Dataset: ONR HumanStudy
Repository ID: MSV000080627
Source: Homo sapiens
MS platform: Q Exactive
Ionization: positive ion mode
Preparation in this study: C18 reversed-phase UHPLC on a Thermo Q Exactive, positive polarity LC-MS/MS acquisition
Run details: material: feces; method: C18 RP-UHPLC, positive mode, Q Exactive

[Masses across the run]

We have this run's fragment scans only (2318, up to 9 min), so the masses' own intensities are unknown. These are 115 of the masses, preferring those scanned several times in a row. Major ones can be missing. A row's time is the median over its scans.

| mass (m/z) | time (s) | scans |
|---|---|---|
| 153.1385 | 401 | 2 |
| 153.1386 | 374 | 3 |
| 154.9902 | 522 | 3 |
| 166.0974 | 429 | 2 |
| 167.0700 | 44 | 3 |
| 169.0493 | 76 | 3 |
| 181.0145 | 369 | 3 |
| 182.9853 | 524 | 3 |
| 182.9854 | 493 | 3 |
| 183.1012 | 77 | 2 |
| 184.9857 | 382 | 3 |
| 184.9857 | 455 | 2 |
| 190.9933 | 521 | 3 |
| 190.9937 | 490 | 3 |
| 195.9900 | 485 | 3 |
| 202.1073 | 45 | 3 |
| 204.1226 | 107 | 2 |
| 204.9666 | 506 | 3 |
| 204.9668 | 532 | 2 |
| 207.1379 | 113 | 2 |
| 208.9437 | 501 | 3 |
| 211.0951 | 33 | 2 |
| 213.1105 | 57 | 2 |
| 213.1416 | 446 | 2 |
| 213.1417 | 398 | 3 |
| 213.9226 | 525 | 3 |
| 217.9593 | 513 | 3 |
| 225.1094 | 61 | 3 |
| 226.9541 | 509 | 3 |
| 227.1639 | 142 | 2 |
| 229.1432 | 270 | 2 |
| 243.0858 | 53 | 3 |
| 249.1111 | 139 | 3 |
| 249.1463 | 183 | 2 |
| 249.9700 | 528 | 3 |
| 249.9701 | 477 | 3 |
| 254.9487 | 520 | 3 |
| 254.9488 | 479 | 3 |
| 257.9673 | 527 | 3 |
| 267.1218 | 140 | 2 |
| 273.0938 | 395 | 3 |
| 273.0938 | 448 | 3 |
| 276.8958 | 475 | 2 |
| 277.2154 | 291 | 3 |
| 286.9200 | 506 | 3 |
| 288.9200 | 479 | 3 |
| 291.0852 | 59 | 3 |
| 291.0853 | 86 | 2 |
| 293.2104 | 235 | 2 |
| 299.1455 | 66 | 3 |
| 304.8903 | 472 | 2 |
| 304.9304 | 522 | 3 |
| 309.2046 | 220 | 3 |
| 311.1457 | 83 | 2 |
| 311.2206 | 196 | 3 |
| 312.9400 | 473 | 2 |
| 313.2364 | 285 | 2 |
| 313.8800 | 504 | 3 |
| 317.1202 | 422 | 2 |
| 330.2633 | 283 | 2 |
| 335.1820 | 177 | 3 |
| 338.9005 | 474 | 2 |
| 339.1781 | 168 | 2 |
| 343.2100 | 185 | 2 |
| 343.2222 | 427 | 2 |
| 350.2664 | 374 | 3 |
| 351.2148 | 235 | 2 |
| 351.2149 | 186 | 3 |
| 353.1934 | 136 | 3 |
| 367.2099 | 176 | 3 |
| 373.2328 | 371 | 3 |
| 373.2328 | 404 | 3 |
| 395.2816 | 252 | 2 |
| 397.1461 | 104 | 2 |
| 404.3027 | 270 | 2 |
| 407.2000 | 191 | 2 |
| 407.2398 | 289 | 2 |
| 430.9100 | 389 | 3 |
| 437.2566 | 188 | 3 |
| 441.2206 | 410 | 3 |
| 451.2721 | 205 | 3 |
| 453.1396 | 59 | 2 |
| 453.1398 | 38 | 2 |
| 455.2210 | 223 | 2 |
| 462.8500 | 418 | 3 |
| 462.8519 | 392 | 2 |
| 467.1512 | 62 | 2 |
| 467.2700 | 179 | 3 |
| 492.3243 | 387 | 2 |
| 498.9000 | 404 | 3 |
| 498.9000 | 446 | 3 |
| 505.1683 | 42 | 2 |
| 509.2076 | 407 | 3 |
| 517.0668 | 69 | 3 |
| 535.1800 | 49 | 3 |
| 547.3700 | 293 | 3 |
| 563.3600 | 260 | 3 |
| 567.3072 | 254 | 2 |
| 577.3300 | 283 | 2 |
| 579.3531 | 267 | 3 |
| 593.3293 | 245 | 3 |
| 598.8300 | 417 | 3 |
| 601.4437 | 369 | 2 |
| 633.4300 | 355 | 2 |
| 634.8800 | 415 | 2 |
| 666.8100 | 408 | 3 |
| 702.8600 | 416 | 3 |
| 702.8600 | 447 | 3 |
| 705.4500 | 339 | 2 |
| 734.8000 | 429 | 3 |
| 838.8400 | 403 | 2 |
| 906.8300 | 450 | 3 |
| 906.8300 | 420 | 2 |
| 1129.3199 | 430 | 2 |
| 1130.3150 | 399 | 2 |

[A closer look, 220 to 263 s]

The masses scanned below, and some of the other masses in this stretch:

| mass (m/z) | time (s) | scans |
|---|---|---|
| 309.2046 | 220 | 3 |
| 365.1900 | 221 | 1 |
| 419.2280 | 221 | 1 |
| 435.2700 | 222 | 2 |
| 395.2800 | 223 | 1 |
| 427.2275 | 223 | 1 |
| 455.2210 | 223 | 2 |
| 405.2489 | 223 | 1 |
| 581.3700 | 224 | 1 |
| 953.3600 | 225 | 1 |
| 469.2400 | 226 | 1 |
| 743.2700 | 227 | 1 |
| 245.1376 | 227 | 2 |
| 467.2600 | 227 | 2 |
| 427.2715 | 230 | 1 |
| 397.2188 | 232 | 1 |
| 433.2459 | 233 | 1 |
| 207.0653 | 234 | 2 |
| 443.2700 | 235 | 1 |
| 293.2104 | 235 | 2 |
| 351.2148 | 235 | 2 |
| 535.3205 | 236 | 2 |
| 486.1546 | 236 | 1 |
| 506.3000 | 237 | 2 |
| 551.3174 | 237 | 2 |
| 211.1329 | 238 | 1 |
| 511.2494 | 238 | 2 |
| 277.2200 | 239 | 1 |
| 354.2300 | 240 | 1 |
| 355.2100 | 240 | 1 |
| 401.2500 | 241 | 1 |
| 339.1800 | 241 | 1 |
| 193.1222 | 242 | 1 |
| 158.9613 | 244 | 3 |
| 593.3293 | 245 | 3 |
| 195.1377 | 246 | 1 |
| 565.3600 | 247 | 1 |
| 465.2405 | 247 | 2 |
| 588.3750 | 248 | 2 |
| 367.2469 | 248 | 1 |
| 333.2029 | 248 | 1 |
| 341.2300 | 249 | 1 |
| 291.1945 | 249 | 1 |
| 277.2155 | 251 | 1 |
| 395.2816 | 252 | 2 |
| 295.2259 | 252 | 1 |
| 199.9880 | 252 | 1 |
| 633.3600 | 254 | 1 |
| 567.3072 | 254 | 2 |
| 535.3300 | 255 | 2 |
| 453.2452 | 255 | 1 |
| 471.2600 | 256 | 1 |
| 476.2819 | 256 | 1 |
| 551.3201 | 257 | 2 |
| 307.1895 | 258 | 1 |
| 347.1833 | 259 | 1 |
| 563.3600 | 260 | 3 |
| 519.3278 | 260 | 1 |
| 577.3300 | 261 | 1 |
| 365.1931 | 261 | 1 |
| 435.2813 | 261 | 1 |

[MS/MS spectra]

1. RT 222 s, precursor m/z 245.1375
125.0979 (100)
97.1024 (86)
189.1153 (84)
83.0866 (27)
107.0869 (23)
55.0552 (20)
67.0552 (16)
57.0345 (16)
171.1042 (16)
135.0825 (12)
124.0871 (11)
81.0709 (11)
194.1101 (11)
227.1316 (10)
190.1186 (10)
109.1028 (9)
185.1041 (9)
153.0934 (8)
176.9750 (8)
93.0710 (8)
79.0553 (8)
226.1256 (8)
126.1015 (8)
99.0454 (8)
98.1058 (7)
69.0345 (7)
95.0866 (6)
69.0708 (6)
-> Low-mass fragments fit 95.0866 C7H11+, 93.0710 C7H9+, 83.0866 C6H11+, 81.0709 C6H9+, 79.0553 C6H7+, 69.0708 C5H9+, 69.0345 C4H5O+, 67.0552 C5H7+, 57.0345 C3H5O+, 55.0552 C4H7+.

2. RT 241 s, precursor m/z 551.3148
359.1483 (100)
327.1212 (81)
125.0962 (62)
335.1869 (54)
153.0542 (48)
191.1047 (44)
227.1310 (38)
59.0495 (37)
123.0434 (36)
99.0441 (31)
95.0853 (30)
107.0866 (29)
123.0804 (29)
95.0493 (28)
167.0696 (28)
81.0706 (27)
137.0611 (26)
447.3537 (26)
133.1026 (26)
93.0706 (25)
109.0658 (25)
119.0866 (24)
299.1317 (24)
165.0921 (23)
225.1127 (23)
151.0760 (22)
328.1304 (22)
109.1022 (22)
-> Low-mass fragments fit 165.0921 C10H13O2+, 119.0866 C9H11+, 109.1022 C8H13+, 109.0658 C7H9O+, 107.0866 C8H11+, 95.0853 C7H11+, 93.0706 C7H9+, 81.0706 C6H9+, 59.0495 C3H7O+.

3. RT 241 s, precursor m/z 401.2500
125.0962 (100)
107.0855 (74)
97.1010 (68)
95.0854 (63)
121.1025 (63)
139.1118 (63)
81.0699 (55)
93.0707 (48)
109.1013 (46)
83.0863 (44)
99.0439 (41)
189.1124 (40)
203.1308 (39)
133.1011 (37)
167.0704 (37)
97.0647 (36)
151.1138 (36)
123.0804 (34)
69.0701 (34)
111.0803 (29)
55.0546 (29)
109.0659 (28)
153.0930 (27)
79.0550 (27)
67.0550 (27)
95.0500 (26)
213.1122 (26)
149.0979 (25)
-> Low-mass fragments fit 133.1011 C10H13+, 109.1013 C8H13+, 109.0659 C7H9O+, 107.0855 C8H11+, 97.1010 C7H13+, 95.0854 C7H11+, 95.0500 C6H7O+, 93.0707 C7H9+, 83.0863 C6H11+, 81.0699 C6H9+, 79.0550 C6H7+, 69.0701 C5H9+, 67.0550 C5H7+, 55.0546 C4H7+. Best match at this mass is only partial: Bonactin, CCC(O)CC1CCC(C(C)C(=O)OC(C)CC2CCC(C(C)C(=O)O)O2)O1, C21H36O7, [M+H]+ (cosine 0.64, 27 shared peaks).

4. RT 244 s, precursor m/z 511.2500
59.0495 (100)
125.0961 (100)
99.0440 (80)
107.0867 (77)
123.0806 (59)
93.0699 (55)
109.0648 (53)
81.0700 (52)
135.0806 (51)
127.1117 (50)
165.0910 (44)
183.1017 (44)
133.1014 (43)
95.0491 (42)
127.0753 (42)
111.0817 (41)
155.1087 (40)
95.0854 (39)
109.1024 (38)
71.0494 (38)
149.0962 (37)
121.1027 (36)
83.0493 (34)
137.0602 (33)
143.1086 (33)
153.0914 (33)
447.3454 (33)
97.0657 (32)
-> Likely formula C24H40O10 ([M+Na]+, ion C24H40NaO10+). Confidence 0.76.
Peaks:
- 183.1017 C10H15O3+
- 165.0910 C10H13O2+
- 153.0914 C9H13O2+
- 149.0962 C10H13O+
- 137.0602 C8H9O2+
- 135.0806 C9H11O+
- 133.1014 C10H13+
- 127.1117 C8H15O+
- 127.0753 C7H11O2+
- 109.0648 C7H9O+
- 107.0867 C8H11+
- 99.0440 C5H7O2+
- 97.0657 C6H9O+
- 95.0854 C7H11+
- 95.0491 C6H7O+
- 93.0699 C7H9+
- 83.0493 C5H7O+
- 81.0700 C6H9+
- 71.0494 C4H7O+
- 59.0495 C3H7O+

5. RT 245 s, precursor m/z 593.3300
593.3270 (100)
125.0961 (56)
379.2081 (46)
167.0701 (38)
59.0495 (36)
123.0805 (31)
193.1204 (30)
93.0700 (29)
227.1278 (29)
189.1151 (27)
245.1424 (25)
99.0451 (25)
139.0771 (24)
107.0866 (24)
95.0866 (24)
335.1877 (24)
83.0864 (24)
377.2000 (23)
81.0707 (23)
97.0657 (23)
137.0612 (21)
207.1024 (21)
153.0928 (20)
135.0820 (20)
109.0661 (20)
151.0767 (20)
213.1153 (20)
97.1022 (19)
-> Low-mass fragments fit 107.0866 C8H11+, 99.0451 C5H7O2+, 97.1022 C7H13+, 97.0657 C6H9O+, 95.0866 C7H11+, 93.0700 C7H9+, 83.0864 C6H11+, 81.0707 C6H9+, 59.0495 C3H7O+.

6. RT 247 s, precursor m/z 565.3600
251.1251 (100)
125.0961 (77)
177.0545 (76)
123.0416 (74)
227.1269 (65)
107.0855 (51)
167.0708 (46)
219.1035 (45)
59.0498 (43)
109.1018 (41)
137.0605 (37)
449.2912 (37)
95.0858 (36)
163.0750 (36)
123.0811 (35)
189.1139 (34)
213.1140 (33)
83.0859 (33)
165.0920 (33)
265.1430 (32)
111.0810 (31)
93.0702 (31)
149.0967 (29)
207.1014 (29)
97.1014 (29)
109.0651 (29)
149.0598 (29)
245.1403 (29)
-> Low-mass fragments fit 165.0920 C10H13O2+, 149.0967 C10H13O+, 111.0810 C7H11O+, 109.1018 C8H13+, 107.0855 C8H11+, 97.1014 C7H13+, 95.0858 C7H11+, 93.0702 C7H9+, 83.0859 C6H11+, 59.0498 C3H7O+.

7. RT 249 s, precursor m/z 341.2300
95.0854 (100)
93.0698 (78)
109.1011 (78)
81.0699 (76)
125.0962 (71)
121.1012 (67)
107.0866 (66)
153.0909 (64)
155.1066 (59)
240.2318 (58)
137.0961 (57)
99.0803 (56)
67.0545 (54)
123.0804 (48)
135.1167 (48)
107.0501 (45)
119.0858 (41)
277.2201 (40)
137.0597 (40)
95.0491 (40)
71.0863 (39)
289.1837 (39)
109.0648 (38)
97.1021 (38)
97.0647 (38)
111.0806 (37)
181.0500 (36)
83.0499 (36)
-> Ion formula probably C19H33O5+. Confidence 0.59.
Peaks:
- 181.0500 C9H9O4+
- 155.1066 C9H15O2+ (C10H18O3 lost)
- 153.0909 C9H13O2+ (C10H20O3 lost)
- 137.0961 C9H13O+
- 137.0597 C8H9O2+
- 135.1167 C10H15+
- 119.0858 C9H11+
- 111.0806 C7H11O+
- 109.1011 C8H13+
- 109.0648 C7H9O+
- 107.0866 C8H11+
- 107.0501 C7H7O+
- 99.0803 C6H11O+
- 97.1021 C7H13+
- 97.0647 C6H9O+
- 95.0854 C7H11+
- 95.0491 C6H7O+
- 93.0698 C7H9+
- 83.0499 C5H7O+
- 81.0699 C6H9+
- 71.0863 C5H11+
- 67.0545 C5H7+

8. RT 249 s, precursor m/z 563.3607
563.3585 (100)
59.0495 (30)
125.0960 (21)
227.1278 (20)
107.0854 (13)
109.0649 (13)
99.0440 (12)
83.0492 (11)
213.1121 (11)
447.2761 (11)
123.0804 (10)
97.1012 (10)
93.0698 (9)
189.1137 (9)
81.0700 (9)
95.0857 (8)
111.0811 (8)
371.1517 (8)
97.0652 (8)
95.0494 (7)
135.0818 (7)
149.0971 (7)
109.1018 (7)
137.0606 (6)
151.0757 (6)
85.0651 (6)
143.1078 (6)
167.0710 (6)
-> Low-mass fragments fit 149.0971 C10H13O+, 111.0811 C7H11O+, 109.1018 C8H13+, 107.0854 C8H11+, 97.1012 C7H13+, 95.0857 C7H11+, 93.0698 C7H9+, 81.0700 C6H9+, 59.0495 C3H7O+.

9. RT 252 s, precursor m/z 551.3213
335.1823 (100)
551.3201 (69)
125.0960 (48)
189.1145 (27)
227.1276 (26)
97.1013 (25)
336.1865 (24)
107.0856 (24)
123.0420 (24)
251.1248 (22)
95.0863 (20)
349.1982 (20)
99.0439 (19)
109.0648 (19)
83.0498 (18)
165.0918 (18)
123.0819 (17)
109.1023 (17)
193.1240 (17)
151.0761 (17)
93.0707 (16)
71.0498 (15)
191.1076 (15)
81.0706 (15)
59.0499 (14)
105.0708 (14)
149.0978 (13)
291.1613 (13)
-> Low-mass fragments fit 109.1023 C8H13+, 107.0856 C8H11+, 105.0708 C8H9+, 97.1013 C7H13+, 95.0863 C7H11+, 93.0707 C7H9+, 83.0498 C5H7O+, 81.0706 C6H9+, 71.0498 C4H7O+, 59.0499 C3H7O+.

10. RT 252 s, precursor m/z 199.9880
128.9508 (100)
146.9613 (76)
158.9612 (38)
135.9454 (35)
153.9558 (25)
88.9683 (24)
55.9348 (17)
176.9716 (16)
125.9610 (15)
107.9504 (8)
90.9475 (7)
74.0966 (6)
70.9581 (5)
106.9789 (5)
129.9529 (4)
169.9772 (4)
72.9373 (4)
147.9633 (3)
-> Reads as inorganic or metal-containing ion. Confidence 0.80.

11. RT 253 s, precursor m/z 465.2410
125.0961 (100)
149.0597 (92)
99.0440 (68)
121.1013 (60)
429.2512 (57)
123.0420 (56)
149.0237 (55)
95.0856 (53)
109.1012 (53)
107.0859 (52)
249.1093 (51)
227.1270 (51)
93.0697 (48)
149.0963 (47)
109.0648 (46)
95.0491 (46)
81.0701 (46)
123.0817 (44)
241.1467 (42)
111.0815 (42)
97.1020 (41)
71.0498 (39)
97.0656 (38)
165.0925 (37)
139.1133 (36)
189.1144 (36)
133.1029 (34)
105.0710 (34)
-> Low-mass fragments fit 111.0815 C7H11O+, 109.1012 C8H13+, 107.0859 C8H11+, 105.0710 C8H9+, 97.1020 C7H13+, 97.0656 C6H9O+, 95.0856 C7H11+, 93.0697 C7H9+, 81.0701 C6H9+, 71.0498 C4H7O+.

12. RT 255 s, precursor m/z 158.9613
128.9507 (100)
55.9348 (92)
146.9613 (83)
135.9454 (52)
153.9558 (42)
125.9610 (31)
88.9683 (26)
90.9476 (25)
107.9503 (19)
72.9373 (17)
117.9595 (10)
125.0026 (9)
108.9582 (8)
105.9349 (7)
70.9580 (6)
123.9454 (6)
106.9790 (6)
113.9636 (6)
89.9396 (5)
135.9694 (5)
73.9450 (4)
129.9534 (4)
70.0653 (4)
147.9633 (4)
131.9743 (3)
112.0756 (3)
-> Reads as inorganic or metal-containing ion. Confidence 0.80.

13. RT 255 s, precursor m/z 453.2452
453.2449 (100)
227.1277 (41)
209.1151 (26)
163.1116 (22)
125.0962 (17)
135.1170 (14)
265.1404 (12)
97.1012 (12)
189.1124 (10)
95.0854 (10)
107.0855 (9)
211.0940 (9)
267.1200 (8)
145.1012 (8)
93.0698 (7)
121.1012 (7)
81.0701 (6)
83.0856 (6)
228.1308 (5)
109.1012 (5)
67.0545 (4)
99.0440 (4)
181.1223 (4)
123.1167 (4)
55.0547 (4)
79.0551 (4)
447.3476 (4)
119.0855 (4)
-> The ion is C22H38NaO8+. This ion alone may not settle the call. Confidence 0.97.
Peaks:
- 453.2449 C22H38NaO8+ precursor
- 267.1200 C12H20NaO5+ (C10H18O3 lost)
- 265.1404 C13H22NaO4+ (C9H16O4 lost)
- 227.1277 C12H19O4+
- 211.0940 C9H16NaO4+
- 209.1151 C10H18NaO3+
- 189.1124 C9H17O4+
- 181.1223 C11H17O2+
- 163.1116 C11H15O+
- 145.1012 C11H13+
- 135.1170 C10H15+
- 123.1167 C9H15+
- 119.0855 C9H11+
- 109.1012 C8H13+
- 107.0855 C8H11+
- 99.0440 C5H7O2+
- 97.1012 C7H13+
- 95.0854 C7H11+
- 93.0698 C7H9+
- 83.0856 C6H11+
- 81.0701 C6H9+
- 79.0551 C6H7+
- 67.0545 C5H7+
- 55.0547 C4H7+

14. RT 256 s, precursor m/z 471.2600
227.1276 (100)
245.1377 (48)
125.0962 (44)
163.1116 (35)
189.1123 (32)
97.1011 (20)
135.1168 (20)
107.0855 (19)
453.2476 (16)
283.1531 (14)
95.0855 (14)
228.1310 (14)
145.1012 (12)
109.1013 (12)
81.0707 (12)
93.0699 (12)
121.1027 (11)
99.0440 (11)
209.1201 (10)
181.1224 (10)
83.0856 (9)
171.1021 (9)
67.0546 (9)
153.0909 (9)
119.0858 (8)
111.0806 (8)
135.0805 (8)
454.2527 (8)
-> Likely formula C24H38O9 ([M+H]+, ion C24H39O9+). Confidence 0.83.
Peaks:
- 453.2476 C24H37O8+ (H2O lost)
- 283.1531 C15H23O5+ (C9H16O4 lost)
- 245.1377 C12H21O5+
- 227.1276 C12H19O4+
- 189.1123 C9H17O4+
- 181.1224 C11H17O2+
- 171.1021 C9H15O3+
- 163.1116 C11H15O+
- 153.0909 C9H13O2+
- 145.1012 C11H13+
- 135.1168 C10H15+
- 135.0805 C9H11O+
- 119.0858 C9H11+
- 111.0806 C7H11O+
- 109.1013 C8H13+
- 107.0855 C8H11+
- 99.0440 C5H7O2+
- 97.1011 C7H13+
- 95.0855 C7H11+
- 93.0699 C7H9+
- 83.0856 C6H11+
- 81.0707 C6H9+
- 67.0546 C5H7+

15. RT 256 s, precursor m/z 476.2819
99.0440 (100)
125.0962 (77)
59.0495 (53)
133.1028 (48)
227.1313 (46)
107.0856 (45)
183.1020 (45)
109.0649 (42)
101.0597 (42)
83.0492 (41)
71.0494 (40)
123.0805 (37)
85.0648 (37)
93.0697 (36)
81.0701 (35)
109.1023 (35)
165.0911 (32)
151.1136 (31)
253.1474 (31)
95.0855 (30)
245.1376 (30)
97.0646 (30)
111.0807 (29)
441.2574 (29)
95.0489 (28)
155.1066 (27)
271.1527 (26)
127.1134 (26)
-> Ion formula probably C23H42NO9+. Confidence 0.78.
Peaks:
- 271.1527 C14H23O5+
- 253.1474 C17H19NO+•
- 245.1376 C12H21O5+
- 227.1313 C15H17NO+•
- 183.1020 C10H15O3+
- 165.0911 C10H13O2+
- 155.1066 C9H15O2+
- 111.0807 C7H11O+
- 109.1023 C8H13+
- 109.0649 C7H9O+
- 107.0856 C8H11+
- 101.0597 C5H9O2+
- 99.0440 C5H7O2+
- 97.0646 C6H9O+
- 95.0855 C7H11+
- 95.0489 C6H7O+
- 93.0697 C7H9+
- 85.0648 C5H9O+
- 83.0492 C5H7O+
- 81.0701 C6H9+
- 71.0494 C4H7O+
- 59.0495 C3H7O+

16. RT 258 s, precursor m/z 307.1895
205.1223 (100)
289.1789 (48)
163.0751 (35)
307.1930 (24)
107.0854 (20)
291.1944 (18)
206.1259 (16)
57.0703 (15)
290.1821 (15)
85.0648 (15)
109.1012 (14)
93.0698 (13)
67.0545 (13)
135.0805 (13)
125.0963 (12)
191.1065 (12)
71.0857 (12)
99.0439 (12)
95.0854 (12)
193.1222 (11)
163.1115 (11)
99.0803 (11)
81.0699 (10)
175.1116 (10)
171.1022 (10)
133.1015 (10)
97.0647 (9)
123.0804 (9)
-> The ion is C18H27O4+. Confidence 1.00.
Peaks:
- 307.1930 C18H27O4+ precursor
- 289.1789 C18H25O3+ (H2O lost)
- 205.1223 C13H17O2+ (C5H10O2 lost)
- 193.1222 C12H17O2+ (C6H10O2 lost)
- 191.1065 C12H15O2+ (C6H12O2 lost)
- 175.1116 C12H15O+ (C6H12O3 lost)
- 171.1022 C9H15O3+ (C9H12O lost)
- 163.1115 C11H15O+ (C7H12O3 lost)
- 163.0751 C10H11O2+ (C8H16O2 lost)
- 135.0805 C9H11O+ (C9H16O3 lost)
- 133.1015 C10H13+ (C8H14O4 lost)
- 109.1012 C8H13+ (C10H14O4 lost)
- 107.0854 C8H11+
- 99.0803 C6H11O+
- 99.0439 C5H7O2+
- 97.0647 C6H9O+
- 95.0854 C7H11+
- 93.0698 C7H9+
- 85.0648 C5H9O+
- 81.0699 C6H9+
- 71.0857 C5H11+
- 67.0545 C5H7+
- 57.0703 C4H9+

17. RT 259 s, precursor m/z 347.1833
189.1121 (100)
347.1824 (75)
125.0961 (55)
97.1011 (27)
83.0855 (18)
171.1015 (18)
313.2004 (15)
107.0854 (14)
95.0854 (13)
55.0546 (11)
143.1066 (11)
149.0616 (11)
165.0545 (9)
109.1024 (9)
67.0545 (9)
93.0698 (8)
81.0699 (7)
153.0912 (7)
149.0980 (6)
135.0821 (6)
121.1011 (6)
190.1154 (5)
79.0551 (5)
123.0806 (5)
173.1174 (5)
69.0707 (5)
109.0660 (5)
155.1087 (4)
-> The ion is C18H28NaO5+. This ion alone may not settle the call. Confidence 0.92.
Peaks:
- 347.1824 C18H28NaO5+ precursor
- 189.1121 C9H17O4+ (C9H11NaO lost)
- 173.1174 C9H17O3+ (C9H11NaO2 lost)
- 171.1015 C9H15O3+ (C9H13NaO2 lost)
- 165.0545 C9H9O3+ (C9H19NaO2 lost)
- 153.0912 C9H13O2+ (C9H15NaO3 lost)
- 143.1066 C8H15O2+
- 107.0854 C8H11+
- 97.1011 C7H13+
- 95.0854 C7H11+
- 93.0698 C7H9+
- 83.0855 C6H11+
- 81.0699 C6H9+
- 79.0551 C6H7+
- 69.0707 C5H9+
- 67.0545 C5H7+
- 55.0546 C4H7+

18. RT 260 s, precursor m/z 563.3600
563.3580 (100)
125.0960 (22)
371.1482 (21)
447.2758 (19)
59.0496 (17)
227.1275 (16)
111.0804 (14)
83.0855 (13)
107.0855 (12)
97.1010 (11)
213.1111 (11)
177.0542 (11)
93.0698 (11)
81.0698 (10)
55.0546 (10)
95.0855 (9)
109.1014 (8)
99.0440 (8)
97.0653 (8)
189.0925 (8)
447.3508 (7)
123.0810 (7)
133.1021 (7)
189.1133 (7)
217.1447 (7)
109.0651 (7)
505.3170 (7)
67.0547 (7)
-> Low-mass fragments fit 133.1021 C10H13+, 109.1014 C8H13+, 107.0855 C8H11+, 97.1010 C7H13+, 97.0653 C6H9O+, 95.0855 C7H11+, 93.0698 C7H9+, 83.0855 C6H11+, 81.0698 C6H9+, 67.0547 C5H7+, 59.0496 C3H7O+, 55.0546 C4H7+.

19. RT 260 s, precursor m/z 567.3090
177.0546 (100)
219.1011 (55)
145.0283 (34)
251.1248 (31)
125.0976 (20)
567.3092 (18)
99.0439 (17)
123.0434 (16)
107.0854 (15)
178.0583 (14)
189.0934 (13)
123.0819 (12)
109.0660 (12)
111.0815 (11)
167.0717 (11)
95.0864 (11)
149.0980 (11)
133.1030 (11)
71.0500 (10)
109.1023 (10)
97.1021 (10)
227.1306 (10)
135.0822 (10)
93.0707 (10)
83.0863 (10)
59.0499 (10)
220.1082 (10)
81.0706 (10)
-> Low-mass fragments fit 111.0815 C7H11O+, 109.1023 C8H13+, 107.0854 C8H11+, 97.1021 C7H13+, 95.0864 C7H11+, 93.0707 C7H9+, 83.0863 C6H11+, 81.0706 C6H9+, 71.0500 C4H7O+, 59.0499 C3H7O+.

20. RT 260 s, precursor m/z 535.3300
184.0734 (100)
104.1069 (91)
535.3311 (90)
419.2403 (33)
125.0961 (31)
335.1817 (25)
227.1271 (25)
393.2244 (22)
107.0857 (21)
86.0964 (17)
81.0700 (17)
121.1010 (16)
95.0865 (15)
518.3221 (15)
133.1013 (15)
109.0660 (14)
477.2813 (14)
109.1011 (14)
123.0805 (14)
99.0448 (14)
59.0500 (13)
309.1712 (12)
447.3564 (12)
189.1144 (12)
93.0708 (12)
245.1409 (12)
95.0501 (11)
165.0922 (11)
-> Low-mass fragments fit 133.1013 C10H13+, 109.1011 C8H13+, 107.0857 C8H11+, 104.1069 C5H14NO+, 99.0448 C5H7O2+, 95.0865 C7H11+, 95.0501 C6H7O+, 93.0708 C7H9+, 86.0964 C5H12N+, 81.0700 C6H9+, 59.0500 C3H7O+.

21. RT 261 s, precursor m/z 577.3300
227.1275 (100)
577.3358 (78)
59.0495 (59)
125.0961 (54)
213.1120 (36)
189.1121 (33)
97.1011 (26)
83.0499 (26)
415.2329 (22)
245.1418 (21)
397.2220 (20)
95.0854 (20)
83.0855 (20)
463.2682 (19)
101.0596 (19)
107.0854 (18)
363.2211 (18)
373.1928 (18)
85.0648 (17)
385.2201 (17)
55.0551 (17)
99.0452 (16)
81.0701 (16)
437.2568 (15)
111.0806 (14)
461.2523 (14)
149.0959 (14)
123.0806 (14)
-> Low-mass fragments fit 107.0854 C8H11+, 99.0452 C5H7O2+, 97.1011 C7H13+, 95.0854 C7H11+, 83.0855 C6H11+, 83.0499 C5H7O+, 81.0701 C6H9+, 59.0495 C3H7O+, 55.0551 C4H7+.

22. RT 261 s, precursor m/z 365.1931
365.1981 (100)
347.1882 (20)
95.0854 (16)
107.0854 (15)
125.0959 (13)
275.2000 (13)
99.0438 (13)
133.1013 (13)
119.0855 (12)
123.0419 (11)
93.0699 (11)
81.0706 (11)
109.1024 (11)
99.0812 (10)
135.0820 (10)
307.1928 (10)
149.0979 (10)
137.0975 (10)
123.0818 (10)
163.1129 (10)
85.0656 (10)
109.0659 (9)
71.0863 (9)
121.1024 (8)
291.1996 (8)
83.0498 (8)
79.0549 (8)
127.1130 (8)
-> Low-mass fragments fit 133.1013 C10H13+, 119.0855 C9H11+, 109.0659 C7H9O+, 107.0854 C8H11+, 99.0812 C6H11O+, 95.0854 C7H11+, 93.0699 C7H9+, 85.0656 C5H9O+, 83.0498 C5H7O+, 81.0706 C6H9+, 79.0549 C6H7+, 71.0863 C5H11+.

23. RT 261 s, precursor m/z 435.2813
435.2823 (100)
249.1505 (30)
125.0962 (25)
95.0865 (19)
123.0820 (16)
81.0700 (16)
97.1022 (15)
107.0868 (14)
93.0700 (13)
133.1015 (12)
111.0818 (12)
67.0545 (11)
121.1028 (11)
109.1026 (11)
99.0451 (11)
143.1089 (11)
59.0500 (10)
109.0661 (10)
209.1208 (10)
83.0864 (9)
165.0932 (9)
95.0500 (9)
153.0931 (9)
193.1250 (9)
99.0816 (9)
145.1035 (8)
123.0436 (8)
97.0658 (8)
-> Low-mass fragments fit 133.1015 C10H13+, 99.0816 C6H11O+, 99.0451 C5H7O2+, 97.1022 C7H13+, 97.0658 C6H9O+, 95.0865 C7H11+, 95.0500 C6H7O+, 93.0700 C7H9+, 83.0864 C6H11+, 81.0700 C6H9+, 67.0545 C5H7+, 59.0500 C3H7O+.

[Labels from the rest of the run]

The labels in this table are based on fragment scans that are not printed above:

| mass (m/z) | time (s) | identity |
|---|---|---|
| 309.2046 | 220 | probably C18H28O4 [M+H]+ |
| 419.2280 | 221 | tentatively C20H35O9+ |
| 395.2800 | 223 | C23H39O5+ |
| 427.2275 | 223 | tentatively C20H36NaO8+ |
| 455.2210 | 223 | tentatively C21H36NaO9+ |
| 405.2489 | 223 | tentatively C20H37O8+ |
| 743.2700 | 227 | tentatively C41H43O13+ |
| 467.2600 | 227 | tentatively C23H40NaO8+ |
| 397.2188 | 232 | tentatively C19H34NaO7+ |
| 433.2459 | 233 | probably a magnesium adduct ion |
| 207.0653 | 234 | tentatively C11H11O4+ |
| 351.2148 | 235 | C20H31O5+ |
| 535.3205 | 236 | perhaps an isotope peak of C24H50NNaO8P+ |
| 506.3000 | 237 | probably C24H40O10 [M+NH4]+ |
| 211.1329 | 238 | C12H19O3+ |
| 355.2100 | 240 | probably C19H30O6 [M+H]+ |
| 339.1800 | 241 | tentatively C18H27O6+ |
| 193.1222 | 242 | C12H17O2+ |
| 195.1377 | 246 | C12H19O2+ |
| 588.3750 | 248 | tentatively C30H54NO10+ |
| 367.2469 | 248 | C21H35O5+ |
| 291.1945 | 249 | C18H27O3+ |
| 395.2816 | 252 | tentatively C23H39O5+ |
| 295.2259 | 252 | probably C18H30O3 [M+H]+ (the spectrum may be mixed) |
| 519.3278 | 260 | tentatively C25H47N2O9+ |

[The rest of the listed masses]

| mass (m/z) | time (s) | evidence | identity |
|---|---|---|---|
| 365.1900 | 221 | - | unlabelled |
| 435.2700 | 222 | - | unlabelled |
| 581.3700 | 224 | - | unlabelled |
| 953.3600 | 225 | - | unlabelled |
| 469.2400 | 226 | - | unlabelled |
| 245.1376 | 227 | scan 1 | unlabelled |
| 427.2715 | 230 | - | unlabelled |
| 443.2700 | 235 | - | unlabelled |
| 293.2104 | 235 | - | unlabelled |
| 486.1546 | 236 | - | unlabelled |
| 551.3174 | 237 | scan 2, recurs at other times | unlabelled (perhaps background, or a peak's tail) |
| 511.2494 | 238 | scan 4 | probably C24H40O10 [M+Na]+ |
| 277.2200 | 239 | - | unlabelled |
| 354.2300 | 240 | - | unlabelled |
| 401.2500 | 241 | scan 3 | unlabelled |
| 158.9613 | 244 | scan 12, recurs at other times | probably an inorganic or metal-containing ion (perhaps background, or a peak's tail) |
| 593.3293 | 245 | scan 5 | unlabelled |
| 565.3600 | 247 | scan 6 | unlabelled |
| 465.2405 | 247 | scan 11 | unlabelled |
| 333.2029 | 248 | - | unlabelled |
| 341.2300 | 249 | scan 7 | tentatively C19H33O5+ |
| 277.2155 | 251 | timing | probably [M+H-H2O]+ of the molecule that gives 295.2259 (C18H30O3) |
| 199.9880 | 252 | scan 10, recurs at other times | probably an inorganic or metal-containing ion (perhaps background, or a peak's tail) |
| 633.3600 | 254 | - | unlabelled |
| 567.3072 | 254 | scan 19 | unlabelled |
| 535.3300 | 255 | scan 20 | unlabelled |
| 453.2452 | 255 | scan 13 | probably C22H38NaO8+ |
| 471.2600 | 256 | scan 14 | probably C24H38O9 [M+H]+ |
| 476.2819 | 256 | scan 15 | tentatively C23H42NO9+ |
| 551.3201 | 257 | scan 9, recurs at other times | unlabelled (perhaps background, or a peak's tail) |
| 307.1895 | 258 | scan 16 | C18H27O4+ |
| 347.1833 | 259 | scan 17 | probably C18H28NaO5+ |
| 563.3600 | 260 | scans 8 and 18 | unlabelled |
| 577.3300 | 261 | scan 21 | unlabelled |
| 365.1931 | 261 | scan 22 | unlabelled |
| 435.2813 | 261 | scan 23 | unlabelled |

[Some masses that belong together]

- At 252 s, 2 masses probably come from one molecule, C18H30O3: 295.2259 [M+H]+ and 277.2155 [M+H-H2O]+.